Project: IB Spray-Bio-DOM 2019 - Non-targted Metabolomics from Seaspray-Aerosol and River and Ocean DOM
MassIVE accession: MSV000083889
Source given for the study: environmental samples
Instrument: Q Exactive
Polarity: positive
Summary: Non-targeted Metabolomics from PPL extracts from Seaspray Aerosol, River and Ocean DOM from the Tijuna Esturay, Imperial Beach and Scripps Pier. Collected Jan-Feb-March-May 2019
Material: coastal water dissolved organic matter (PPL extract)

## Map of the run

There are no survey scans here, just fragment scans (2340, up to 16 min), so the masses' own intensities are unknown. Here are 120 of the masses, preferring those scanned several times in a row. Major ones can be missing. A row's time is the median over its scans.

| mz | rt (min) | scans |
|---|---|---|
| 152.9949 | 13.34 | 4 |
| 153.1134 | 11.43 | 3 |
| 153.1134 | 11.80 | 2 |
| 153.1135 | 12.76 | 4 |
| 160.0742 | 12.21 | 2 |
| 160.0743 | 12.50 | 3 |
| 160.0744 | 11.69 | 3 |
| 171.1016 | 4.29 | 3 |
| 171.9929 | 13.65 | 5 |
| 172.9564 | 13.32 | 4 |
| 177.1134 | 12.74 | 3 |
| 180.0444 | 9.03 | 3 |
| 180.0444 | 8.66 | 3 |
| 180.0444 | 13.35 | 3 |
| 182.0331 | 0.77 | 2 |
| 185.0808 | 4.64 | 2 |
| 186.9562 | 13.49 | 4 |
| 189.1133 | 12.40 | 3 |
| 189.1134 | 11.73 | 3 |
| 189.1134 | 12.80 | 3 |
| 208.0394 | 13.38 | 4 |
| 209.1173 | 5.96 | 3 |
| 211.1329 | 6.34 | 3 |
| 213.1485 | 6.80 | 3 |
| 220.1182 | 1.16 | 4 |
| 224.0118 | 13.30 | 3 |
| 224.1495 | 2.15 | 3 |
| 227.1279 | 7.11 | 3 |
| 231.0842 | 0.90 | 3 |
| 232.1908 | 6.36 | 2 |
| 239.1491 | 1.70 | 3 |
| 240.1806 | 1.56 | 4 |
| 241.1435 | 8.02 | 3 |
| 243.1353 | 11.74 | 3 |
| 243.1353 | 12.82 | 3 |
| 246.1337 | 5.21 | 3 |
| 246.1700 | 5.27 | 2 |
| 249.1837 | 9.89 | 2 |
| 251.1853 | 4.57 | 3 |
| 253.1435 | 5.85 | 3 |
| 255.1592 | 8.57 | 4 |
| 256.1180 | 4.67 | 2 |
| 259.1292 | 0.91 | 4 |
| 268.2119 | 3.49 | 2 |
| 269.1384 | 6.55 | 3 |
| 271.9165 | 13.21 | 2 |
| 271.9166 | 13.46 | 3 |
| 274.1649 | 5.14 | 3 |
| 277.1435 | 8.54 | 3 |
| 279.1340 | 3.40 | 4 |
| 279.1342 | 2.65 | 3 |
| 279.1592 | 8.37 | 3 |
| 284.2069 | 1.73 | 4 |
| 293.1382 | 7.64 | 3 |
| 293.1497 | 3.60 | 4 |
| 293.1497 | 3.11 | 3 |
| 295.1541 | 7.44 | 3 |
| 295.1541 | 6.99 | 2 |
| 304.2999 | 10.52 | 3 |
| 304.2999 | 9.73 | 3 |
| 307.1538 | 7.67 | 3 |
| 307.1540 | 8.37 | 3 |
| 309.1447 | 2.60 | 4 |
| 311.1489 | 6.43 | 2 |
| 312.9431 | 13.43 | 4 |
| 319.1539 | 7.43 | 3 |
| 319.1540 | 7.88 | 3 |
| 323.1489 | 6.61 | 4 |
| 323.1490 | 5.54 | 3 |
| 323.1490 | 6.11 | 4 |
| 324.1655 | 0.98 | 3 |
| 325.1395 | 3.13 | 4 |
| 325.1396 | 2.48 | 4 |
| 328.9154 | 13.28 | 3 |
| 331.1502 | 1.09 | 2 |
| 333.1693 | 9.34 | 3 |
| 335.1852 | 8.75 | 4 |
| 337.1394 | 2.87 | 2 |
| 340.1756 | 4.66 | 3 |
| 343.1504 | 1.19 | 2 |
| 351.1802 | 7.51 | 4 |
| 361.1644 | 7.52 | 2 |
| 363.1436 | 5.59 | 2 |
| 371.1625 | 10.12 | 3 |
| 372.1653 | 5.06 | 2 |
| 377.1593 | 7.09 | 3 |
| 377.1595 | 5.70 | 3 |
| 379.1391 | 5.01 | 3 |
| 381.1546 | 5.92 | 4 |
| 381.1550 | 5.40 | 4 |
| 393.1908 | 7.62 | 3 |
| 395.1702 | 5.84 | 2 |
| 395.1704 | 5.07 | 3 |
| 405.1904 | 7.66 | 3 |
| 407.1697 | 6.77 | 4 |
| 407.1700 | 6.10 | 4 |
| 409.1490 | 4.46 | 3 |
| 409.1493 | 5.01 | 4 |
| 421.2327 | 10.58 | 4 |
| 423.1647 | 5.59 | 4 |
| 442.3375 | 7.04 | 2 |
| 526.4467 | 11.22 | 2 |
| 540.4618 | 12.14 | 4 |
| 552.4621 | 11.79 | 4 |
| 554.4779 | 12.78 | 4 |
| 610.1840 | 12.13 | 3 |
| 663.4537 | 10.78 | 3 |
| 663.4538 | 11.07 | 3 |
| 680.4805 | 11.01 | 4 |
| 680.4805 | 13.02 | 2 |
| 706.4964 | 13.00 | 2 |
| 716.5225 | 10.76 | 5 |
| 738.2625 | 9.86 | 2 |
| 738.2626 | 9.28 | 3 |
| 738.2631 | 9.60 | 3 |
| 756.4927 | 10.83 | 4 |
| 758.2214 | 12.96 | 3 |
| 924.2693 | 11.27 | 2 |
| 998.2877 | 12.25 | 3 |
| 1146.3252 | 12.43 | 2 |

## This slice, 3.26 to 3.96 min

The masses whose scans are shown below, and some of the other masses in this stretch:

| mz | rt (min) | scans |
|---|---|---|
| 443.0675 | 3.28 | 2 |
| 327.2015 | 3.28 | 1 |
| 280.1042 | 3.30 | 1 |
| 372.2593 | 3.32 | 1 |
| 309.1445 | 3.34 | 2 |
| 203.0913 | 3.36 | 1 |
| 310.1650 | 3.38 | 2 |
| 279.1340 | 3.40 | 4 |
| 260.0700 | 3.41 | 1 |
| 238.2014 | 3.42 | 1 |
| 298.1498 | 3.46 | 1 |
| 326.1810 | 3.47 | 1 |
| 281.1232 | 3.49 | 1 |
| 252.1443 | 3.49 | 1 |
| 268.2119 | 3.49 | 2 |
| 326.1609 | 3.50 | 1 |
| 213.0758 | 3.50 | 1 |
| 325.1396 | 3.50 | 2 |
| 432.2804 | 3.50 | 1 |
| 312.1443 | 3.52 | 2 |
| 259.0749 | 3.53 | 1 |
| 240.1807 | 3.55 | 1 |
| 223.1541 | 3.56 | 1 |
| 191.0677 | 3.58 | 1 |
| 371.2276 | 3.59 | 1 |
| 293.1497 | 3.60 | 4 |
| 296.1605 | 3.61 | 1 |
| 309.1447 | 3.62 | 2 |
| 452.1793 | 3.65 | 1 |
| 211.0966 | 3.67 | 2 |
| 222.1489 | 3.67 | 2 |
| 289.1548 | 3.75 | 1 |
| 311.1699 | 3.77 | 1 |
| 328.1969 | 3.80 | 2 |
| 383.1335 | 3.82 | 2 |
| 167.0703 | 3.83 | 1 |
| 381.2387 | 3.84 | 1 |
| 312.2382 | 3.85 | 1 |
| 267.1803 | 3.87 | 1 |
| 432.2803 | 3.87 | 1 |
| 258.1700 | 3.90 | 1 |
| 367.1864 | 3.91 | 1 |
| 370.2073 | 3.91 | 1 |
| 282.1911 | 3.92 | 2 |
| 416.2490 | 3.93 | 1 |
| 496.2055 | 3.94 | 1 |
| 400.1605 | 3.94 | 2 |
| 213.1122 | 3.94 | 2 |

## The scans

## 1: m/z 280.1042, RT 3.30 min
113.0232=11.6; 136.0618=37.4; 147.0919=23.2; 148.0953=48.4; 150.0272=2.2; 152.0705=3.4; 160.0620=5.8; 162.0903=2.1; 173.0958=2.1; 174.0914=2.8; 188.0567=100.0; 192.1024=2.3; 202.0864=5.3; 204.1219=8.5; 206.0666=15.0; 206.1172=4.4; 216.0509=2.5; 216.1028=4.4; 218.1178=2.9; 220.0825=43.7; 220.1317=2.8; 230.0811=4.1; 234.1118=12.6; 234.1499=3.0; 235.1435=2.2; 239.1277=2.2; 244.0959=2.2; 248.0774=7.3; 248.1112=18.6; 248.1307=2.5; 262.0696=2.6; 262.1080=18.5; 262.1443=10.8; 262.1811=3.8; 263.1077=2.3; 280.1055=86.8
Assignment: Likely formula C11H13N5O4 ([M+H]+, ion C11H14N5O4+). Class: Carboxylic acids and derivatives.
Candidates for C11H13N5O4 [M+H]+, with the chance of each: COC(=O)CC(Nc1ncnc2nc[nH]c12)C(=O)OC (in silico), p=0.17; something else, p=0.83
Assigned peaks: 113.0232 = C5H5O3+; 136.0618 = C5H6N5+; 147.0919 = C9H11N2+; 160.0620 = C7H6N5+; 188.0567 = C8H6N5O+ (loss of C3H8O3); 206.0666 = C8H8N5O2+ (loss of C3H6O2); 220.0825 = C9H10N5O2+ (loss of C2H4O2); 248.0774 = C10H10N5O3+ (loss of CH4O); 280.1055 = C11H14N5O4+ precursor

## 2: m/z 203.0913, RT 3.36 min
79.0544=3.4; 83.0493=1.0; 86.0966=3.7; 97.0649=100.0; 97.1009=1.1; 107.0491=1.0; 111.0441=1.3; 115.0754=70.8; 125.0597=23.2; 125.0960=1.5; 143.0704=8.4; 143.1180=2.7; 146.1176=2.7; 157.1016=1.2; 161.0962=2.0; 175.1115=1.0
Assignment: Ion formula C9H15O5+; adduct and structure open.
Assigned peaks: 97.0649 = C6H9O+; 115.0754 = C6H11O2+ (loss of C3H4O3); 125.0597 = C7H9O2+ (loss of C2H6O3); 143.0704 = C7H11O3+ (loss of C2H4O2)

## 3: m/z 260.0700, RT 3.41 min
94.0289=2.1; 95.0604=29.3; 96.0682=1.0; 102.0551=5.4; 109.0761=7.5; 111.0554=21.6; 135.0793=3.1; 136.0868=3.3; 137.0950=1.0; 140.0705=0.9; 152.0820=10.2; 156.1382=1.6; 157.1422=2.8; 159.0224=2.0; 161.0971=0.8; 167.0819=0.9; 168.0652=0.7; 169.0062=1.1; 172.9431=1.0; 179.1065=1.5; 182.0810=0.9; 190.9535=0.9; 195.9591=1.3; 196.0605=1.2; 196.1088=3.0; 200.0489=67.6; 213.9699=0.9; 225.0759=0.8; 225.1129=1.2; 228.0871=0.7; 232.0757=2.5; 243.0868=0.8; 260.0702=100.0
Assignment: Likely formula C9H13N3O4S ([M+H]+, ion C9H14N3O4S+). Class: Carboxylic acids and derivatives.
Assigned peaks: 95.0604 = C5H7N2+; 102.0551 = C4H8NO2+; 109.0761 = C6H9N2+; 111.0554 = C5H7N2O+; 136.0868 = C7H10N3+; 152.0820 = C7H10N3O+; 196.1088 = C9H14N3O2+ (loss of O2S); 200.0489 = C7H10N3O2S+ (loss of C2H4O2); 260.0702 = C9H14N3O4S+ precursor

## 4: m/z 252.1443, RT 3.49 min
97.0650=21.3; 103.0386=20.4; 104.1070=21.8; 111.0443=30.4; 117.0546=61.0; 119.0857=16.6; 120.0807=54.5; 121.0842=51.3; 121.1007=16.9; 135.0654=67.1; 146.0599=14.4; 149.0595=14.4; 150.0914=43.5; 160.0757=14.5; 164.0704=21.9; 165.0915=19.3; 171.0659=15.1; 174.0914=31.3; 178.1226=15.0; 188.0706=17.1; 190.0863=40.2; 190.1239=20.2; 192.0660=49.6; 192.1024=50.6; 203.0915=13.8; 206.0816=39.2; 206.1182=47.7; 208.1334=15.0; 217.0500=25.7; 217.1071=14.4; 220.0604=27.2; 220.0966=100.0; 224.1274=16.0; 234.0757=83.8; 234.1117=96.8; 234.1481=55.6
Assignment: Tentative composition C10H22NO6+. Another ion of the same compound would help confirm this.

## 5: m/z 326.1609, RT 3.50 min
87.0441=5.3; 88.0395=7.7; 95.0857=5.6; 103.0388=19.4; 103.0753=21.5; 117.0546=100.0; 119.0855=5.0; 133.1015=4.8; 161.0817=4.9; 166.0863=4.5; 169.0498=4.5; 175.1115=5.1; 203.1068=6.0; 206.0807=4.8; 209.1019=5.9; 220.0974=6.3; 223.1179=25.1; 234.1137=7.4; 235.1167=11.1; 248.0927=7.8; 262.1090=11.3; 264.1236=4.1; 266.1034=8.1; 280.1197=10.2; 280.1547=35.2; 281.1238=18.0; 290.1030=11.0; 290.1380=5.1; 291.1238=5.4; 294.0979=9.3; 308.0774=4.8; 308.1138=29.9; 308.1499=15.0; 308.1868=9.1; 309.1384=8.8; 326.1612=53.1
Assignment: Likely formula C16H23NO6 ([M+H]+, ion C16H24NO6+).
Assigned peaks: 87.0441 = C4H7O2+; 88.0395 = C3H6NO2+; 95.0857 = C7H11+; 103.0388 = C4H7O3+; 103.0753 = C5H11O2+; 117.0546 = C5H9O3+; 119.0855 = C9H11+; 133.1015 = C10H13+; 161.0817 = C7H13O4+; 166.0863 = C9H12NO2+; 169.0498 = C8H9O4+; 175.1115 = C12H15O+; 203.1068 = C13H15O2+; 206.0807 = C11H12NO3+; 209.1019 = C8H17O6+; 220.0974 = C12H14NO3+; 223.1179 = C9H19O6+; 248.0927 = C13H14NO4+; 264.1236 = C14H18NO4+ (loss of C2H6O2); 266.1034 = C13H16NO5+ (loss of C3H8O); 280.1547 = C15H22NO4+ (loss of CH2O2); 290.1380 = C16H20NO4+ (loss of 2 H2O); 291.1238 = C16H19O5+ (loss of H2O + NH3); 308.1499 = C16H22NO5+ (loss of H2O); 326.1612 = C16H24NO6+ precursor

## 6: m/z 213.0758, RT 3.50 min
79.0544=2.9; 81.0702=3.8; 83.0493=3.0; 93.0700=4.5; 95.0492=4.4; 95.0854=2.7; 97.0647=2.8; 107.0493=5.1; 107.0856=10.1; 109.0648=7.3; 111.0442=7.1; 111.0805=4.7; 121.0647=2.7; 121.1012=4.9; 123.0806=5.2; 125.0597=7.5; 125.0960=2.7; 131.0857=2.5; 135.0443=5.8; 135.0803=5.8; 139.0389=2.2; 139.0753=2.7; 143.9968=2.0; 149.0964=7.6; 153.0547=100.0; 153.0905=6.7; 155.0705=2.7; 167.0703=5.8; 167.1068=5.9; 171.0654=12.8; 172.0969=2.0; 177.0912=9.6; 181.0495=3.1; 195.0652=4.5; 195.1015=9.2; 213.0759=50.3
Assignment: Likely formula C10H12O5 ([M+H]+, ion C10H13O5+).
Assigned peaks: 93.0700 = C7H9+; 95.0492 = C6H7O+; 107.0493 = C7H7O+; 107.0856 = C8H11+; 109.0648 = C7H9O+; 111.0442 = C6H7O2+; 111.0805 = C7H11O+; 123.0806 = C8H11O+ (loss of C2H2O4); 125.0597 = C7H9O2+ (loss of C3H4O3); 135.0443 = C8H7O2+ (loss of C2H6O3); 135.0803 = C9H11O+ (loss of CH2O4); 153.0547 = C8H9O3+ (loss of C2H4O2); 167.0703 = C9H11O3+ (loss of CH2O2); 171.0654 = C8H11O4+ (loss of C2H2O); 195.0652 = C10H11O4+ (loss of H2O); 213.0759 = C10H13O5+ precursor

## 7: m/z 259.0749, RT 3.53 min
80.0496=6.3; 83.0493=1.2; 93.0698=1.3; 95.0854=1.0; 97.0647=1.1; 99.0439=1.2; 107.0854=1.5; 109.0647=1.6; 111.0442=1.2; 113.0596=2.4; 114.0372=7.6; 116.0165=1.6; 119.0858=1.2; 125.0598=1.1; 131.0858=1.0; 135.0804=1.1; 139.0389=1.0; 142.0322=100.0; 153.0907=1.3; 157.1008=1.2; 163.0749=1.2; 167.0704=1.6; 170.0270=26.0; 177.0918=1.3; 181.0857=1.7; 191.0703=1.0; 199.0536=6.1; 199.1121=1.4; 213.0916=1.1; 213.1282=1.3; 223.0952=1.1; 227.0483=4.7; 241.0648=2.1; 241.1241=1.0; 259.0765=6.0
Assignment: Likely formula C10H14N2O4S ([M+H]+, ion C10H15N2O4S+). Class: Carboxylic acids and derivatives.
Assigned peaks: 80.0496 = C5H6N+; 114.0372 = C5H8NS+; 142.0322 = C6H8NOS+; 170.0270 = C7H8NO2S+ (loss of C3H7NO2); 199.0536 = C8H11N2O2S+ (loss of C2H4O2); 227.0483 = C9H11N2O3S+ (loss of CH4O); 259.0765 = C10H15N2O4S+ precursor

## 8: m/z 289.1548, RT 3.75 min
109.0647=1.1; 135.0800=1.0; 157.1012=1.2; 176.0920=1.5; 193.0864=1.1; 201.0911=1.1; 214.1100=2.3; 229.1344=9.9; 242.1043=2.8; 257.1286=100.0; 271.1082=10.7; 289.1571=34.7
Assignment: Tentatively COC(=O)c1ccc(C)cc1C1=NC(C)(C(C)C)C(=O)N1 (C16H20N2O3, [M+H]+).
Candidates for C16H20N2O3 [M+H]+, with the chance of each: COC(=O)c1ccc(C)cc1C1=NC(C)(C(C)C)C(=O)N1, p=0.62; Imazamethabenz methyl (meta), COC(=O)c1cc(C)ccc1C1=NC(C)(C(C)C)C(=O)N1, p=0.16; Rollipyrrole, C=CC1=C(C)C(=O)NC1(C=C1NC(=O)C(CC)=C1C)OC, p=0.06; CCC1=C(C)C(=O)NC1=Cc1[nH]c(C)c(C(=O)OC)c1C, p=0.04; something else, p=0.12
Assigned peaks: 229.1344 = C14H17N2O+ (loss of C2H4O2); 257.1286 = C15H17N2O2+ (loss of CH4O); 289.1571 = C16H21N2O3+ precursor

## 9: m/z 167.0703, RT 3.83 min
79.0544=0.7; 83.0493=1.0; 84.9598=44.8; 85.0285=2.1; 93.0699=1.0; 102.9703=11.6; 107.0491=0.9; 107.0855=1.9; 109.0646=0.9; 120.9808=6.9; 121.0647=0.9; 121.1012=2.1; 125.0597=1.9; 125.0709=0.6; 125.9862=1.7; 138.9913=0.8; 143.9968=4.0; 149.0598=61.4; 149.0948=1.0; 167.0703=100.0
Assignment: Likely Paeonol, COc1ccc(C(C)=O)c(O)c1 (C9H10O3, [M+H]+).

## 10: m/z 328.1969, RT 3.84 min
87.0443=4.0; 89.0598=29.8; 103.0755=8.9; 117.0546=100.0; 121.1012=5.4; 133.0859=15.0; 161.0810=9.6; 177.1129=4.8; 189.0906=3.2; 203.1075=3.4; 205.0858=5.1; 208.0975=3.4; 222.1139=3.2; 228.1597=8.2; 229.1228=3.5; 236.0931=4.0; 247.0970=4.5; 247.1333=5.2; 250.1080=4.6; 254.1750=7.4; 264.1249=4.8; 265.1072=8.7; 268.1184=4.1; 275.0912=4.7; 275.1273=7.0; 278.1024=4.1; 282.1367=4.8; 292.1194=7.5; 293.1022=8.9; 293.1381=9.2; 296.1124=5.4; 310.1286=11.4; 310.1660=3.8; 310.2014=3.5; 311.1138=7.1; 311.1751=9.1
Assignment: Tentatively COC(=O)COCCOCCOCCOCCOCCO or a related isomer (C13H26O8, [M+NH4]+).
Candidates for C13H26O8 [M+NH4]+, with the chance of each: COC(=O)COCCOCCOCCOCCOCCO, p=0.24; something else, p=0.76
Assigned peaks: 89.0598 = C4H9O2+; 103.0755 = C5H11O2+; 117.0546 = C5H9O3+; 121.1012 = C9H13+; 133.0859 = C6H13O3+; 161.0810 = C7H13O4+; 177.1129 = C8H17O4+; 228.1597 = C12H22NO3+

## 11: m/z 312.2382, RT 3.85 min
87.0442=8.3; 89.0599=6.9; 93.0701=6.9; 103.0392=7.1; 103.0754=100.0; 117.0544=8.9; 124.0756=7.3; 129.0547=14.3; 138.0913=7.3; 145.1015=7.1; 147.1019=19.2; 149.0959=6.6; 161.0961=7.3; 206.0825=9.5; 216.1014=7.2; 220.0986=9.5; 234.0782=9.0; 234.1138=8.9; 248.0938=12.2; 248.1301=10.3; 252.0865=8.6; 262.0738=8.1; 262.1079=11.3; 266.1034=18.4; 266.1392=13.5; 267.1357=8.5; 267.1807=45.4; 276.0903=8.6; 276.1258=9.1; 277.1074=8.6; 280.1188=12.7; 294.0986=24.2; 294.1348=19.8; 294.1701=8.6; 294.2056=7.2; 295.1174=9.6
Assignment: Likely formula C14H30O6 ([M+NH4]+, ion C14H34NO6+). Class: Organooxygen compounds. This scan alone may not settle the call.
Assigned peaks: 87.0442 = C4H7O2+; 89.0599 = C4H9O2+; 93.0701 = C7H9+; 103.0392 = C4H7O3+; 103.0754 = C5H11O2+; 117.0544 = C5H9O3+; 129.0547 = C6H9O3+; 145.1015 = C11H13+; 147.1019 = C7H15O3+; 149.0959 = C10H13O+; 161.0961 = C11H13O+; 267.1807 = C12H27O6+ (loss of C2H7N)

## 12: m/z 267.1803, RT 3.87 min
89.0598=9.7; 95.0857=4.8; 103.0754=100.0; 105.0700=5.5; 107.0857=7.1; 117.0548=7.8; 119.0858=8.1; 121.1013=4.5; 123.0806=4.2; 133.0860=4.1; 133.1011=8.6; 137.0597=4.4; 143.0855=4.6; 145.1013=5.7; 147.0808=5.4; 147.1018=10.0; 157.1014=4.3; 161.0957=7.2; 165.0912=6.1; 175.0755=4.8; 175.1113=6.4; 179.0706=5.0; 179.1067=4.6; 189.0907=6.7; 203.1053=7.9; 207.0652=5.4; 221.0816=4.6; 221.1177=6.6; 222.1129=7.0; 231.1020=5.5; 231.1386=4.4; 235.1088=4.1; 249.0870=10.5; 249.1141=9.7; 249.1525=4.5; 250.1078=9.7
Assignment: Tentatively 2,5,8,11,14,17-Hexaoxaoctadecane, COCCOCCOCCOCCOCCOC or a related isomer (C12H26O6, [M+H]+).
Candidates for C12H26O6 [M+H]+, with the chance of each: 2,5,8,11,14,17-Hexaoxaoctadecane, COCCOCCOCCOCCOCCOC, p=0.30; something else, p=0.70
Assigned peaks: 89.0598 = C4H9O2+; 95.0857 = C7H11+; 103.0754 = C5H11O2+; 105.0700 = C8H9+; 107.0857 = C8H11+; 117.0548 = C5H9O3+; 119.0858 = C9H11+; 121.1013 = C9H13+; 123.0806 = C8H11O+; 133.0860 = C6H13O3+; 133.1011 = C10H13+; 137.0597 = C8H9O2+; 143.0855 = C11H11+; 145.1013 = C11H13+; 147.1018 = C7H15O3+; 165.0912 = C10H13O2+; 179.1067 = C11H15O2+

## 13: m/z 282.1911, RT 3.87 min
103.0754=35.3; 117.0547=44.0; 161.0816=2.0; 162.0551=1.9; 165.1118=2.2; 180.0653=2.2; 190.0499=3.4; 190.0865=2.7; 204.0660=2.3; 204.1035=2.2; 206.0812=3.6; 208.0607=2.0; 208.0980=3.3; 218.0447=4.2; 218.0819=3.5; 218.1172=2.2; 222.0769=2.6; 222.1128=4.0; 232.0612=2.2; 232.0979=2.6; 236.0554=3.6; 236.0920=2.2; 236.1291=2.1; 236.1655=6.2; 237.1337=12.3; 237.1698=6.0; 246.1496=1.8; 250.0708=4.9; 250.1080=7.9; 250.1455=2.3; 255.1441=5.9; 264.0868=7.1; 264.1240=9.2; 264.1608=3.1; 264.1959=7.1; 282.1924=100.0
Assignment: Likely formula C12H24O6 ([M+NH4]+, ion C12H28NO6+).
Candidates for C12H24O6 [M+NH4]+, with the chance of each: ethyl 3-[2-[2-(2-methoxyethoxy)ethoxy]ethoxy]propanoate, CCOC(=O)CCOCCOCCOCCOC, p=0.48; something else, p=0.52
Assigned peaks: 103.0754 = C5H11O2+; 117.0547 = C5H9O3+; 165.1118 = C7H17O4+; 237.1337 = C10H21O6+ (loss of C2H7N); 237.1698 = C11H25O5+ (loss of CH3NO); 282.1924 = C12H28NO6+ precursor

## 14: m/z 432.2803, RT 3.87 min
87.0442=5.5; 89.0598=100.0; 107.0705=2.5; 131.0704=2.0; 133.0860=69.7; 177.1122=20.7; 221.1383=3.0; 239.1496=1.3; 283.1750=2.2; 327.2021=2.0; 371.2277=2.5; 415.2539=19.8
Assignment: Likely Nonaethylene glycol, OCCOCCOCCOCCOCCOCCOCCOCCOCCO (C18H38O10, [M+NH4]+). Class: Organooxygen compounds.
Candidates for C18H38O10 [M+NH4]+, with the chance of each: Nonaethylene glycol, OCCOCCOCCOCCOCCOCCOCCOCCOCCO, p=0.72; something else, p=0.28
Assigned peaks: 87.0442 = C4H7O2+; 89.0598 = C4H9O2+; 133.0860 = C6H13O3+; 177.1122 = C8H17O4+; 415.2539 = C18H39O10+ (loss of NH3)

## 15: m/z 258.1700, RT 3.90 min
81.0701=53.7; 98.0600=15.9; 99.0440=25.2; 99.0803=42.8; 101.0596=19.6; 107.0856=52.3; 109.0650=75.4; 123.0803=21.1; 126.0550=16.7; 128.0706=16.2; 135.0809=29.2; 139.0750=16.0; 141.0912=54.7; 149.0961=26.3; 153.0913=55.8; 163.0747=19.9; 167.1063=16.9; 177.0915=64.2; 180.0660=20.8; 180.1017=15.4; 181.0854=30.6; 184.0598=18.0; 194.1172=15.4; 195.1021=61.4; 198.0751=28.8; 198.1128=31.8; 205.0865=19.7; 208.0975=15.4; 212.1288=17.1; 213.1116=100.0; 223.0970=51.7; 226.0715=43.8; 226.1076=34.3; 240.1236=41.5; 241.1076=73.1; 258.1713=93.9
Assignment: Tentative composition C13H24NO4+.
Candidates for C13H20O4 [M+NH4]+, with the chance of each: ethyl 2-oxo-1-(3-oxobutyl)cyclohexane-1-carboxylate, CCOC(=O)C1(CCC(C)=O)CCCCC1=O, p=0.18; ethyl 2-oxo-1-(4-oxopentan-2-yl)cyclopentane-1-carboxylate, CCOC(=O)C1(C(C)CC(C)=O)CCCC1=O, p=0.04; something else, p=0.78
Assigned peaks: 81.0701 = C6H9+; 98.0600 = C5H8NO+; 99.0440 = C5H7O2+; 99.0803 = C6H11O+; 101.0596 = C5H9O2+; 107.0856 = C8H11+; 109.0650 = C7H9O+; 123.0803 = C8H11O+; 126.0550 = C6H8NO2+; 128.0706 = C6H10NO2+; 135.0809 = C9H11O+; 139.0750 = C8H11O2+; 141.0912 = C8H13O2+; 149.0961 = C10H13O+; 153.0913 = C9H13O2+; 163.0747 = C10H11O2+; 167.1063 = C10H15O2+ (loss of C3H9NO2); 177.0915 = C11H13O2+; 180.1017 = C10H14NO2+; 181.0854 = C10H13O3+; 194.1172 = C11H16NO2+; 195.1021 = C11H15O3+; 198.1128 = C10H16NO3+ (loss of C3H8O); 212.1288 = C11H18NO3+ (loss of C2H6O); 213.1116 = C11H17O4+ (loss of C2H7N); 258.1713 = C13H24NO4+ precursor

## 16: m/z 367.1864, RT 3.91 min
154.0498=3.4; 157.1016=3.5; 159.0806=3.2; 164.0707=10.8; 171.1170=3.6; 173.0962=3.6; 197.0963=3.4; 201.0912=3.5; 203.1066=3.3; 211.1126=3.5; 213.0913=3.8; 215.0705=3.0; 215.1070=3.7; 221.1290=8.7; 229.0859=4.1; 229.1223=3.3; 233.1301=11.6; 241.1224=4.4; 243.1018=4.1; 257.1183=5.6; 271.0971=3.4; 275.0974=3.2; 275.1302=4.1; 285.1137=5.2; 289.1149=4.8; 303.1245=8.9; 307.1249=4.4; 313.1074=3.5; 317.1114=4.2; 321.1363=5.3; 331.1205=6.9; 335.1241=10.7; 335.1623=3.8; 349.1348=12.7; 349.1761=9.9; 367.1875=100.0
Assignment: Tentative composition C18H27N2O6+. The call may need more than this one scan.

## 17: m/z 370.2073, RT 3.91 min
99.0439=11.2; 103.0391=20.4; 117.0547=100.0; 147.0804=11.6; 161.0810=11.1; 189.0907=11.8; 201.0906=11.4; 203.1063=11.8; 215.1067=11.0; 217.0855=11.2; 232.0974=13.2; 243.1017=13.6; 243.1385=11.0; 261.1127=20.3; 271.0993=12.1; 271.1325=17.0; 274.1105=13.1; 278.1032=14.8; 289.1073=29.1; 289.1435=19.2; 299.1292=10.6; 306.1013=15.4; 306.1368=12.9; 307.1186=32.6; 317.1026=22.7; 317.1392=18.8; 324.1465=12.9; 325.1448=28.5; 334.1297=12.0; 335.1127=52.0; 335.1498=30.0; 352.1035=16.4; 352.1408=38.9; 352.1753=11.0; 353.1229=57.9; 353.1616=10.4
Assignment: Tentative composition C15H32NO9+. This scan alone may not settle the call. Some main peaks are unassigned, so the spectrum may be mixed.

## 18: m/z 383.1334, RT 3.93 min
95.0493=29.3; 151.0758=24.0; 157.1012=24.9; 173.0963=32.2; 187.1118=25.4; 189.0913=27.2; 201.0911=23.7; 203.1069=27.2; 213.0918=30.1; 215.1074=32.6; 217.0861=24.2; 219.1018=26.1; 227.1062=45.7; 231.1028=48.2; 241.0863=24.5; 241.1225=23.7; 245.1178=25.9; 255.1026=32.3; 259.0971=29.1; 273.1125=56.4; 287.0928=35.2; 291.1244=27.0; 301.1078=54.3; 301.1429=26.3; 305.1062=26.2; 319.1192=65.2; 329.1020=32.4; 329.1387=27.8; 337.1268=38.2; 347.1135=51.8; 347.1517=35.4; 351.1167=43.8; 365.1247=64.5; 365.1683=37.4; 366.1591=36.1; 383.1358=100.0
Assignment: Likely formula C18H22O9 ([M+H]+, ion C18H23O9+).
Assigned peaks: 95.0493 = C6H7O+; 151.0758 = C9H11O2+; 157.1012 = C12H13+; 173.0963 = C12H13O+; 187.1118 = C13H15O+; 189.0913 = C12H13O2+; 201.0911 = C13H13O2+; 203.1069 = C13H15O2+; 213.0918 = C14H13O2+; 215.1074 = C14H15O2+; 217.0861 = C13H13O3+; 219.1018 = C13H15O3+; 227.1062 = C15H15O2+; 241.0863 = C15H13O3+; 241.1225 = C16H17O2+; 245.1178 = C15H17O3+; 255.1026 = C16H15O3+; 259.0971 = C15H15O4+; 273.1125 = C16H17O4+; 301.1078 = C17H17O5+; 329.1020 = C18H17O6+ (loss of 3 H2O); 347.1135 = C18H19O7+ (loss of 2 H2O); 383.1358 = C18H23O9+ precursor

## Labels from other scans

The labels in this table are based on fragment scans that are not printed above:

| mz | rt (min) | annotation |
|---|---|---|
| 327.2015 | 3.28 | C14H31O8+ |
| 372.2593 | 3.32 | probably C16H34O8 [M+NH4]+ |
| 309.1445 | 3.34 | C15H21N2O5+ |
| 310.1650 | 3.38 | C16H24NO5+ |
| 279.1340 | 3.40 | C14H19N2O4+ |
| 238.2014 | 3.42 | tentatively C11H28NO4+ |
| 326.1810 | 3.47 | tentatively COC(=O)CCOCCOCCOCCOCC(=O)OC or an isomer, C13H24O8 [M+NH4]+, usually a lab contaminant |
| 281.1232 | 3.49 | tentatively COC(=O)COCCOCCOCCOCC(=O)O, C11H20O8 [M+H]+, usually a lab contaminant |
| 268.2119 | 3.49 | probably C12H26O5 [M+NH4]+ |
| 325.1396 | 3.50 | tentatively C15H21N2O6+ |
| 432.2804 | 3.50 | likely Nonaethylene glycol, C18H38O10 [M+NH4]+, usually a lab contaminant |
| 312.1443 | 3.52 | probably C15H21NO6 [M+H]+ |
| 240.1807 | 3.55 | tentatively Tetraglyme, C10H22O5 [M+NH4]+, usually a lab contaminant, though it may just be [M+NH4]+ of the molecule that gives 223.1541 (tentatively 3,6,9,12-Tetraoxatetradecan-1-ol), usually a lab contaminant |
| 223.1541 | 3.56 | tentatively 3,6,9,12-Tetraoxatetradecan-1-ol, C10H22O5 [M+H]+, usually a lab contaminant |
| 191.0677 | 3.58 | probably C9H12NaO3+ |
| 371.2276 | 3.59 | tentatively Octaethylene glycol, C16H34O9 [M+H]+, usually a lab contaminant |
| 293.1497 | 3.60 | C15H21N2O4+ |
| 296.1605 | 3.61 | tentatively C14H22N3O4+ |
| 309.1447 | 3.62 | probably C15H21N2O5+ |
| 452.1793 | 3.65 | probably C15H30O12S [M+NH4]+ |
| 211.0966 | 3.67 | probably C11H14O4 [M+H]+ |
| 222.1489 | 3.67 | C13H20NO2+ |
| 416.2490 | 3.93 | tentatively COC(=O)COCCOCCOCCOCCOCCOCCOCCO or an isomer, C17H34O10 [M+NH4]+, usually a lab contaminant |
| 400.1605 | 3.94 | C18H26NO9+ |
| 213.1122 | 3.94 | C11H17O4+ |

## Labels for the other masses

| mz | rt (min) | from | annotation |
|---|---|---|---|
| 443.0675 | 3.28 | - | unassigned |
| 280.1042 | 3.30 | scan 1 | probably C11H13N5O4 [M+H]+ |
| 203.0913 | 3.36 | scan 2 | C9H15O5+ |
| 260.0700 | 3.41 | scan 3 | probably C9H13N3O4S [M+H]+ |
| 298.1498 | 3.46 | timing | probably [M+NH4]+ of the molecule that gives 281.1232 (tentatively COC(=O)COCCOCCOCCOCC(=O)O), usually a lab contaminant |
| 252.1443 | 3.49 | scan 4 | tentatively C10H22NO6+ |
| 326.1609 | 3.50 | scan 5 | probably C16H23NO6 [M+H]+ |
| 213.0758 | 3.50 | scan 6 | probably C10H12O5 [M+H]+ |
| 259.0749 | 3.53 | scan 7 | probably C10H14N2O4S [M+H]+ |
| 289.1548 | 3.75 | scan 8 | tentatively COC(=O)c1ccc(C)cc1C1=NC(C)(C(C)C)C(=O)N1, C16H20N2O3 [M+H]+ |
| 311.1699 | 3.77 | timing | probably [M+H]+ of the molecule that gives 328.1969 (tentatively COC(=O)COCCOCCOCCOCCOCCO or an isomer), usually a lab contaminant |
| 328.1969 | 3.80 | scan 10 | tentatively COC(=O)COCCOCCOCCOCCOCCO or an isomer, C13H26O8 [M+NH4]+, usually a lab contaminant |
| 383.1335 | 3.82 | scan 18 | probably C18H22O9 [M+H]+ |
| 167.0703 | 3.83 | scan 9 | likely Paeonol, C9H10O3 [M+H]+ |
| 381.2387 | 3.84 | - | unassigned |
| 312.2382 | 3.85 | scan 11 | probably C14H30O6 [M+NH4]+ |
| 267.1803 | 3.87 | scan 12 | tentatively 2,5,8,11,14,17-Hexaoxaoctadecane or an isomer, C12H26O6 [M+H]+, usually a lab contaminant |
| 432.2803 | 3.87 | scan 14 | likely Nonaethylene glycol, C18H38O10 [M+NH4]+, usually a lab contaminant |
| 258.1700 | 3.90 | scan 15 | tentatively C13H24NO4+ |
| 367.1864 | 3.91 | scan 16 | tentatively C18H27N2O6+ |
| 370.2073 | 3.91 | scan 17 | tentatively C15H32NO9+ (the spectrum may be mixed) |
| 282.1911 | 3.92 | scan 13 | probably C12H24O6 [M+NH4]+ |
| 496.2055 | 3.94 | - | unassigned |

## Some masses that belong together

- At 3.49 min, 2 masses probably come from one molecule, tentatively COC(=O)COCCOCCOCCOCC(=O)O (C11H20O8), usually a lab contaminant: 281.1232 [M+H]+ and 298.1498 [M+NH4]+.
- At 3.80 min, 2 masses probably come from one molecule, tentatively COC(=O)COCCOCCOCCOCCOCCO or an isomer (C13H26O8), usually a lab contaminant: 328.1969 [M+NH4]+ and 311.1699 [M+H]+.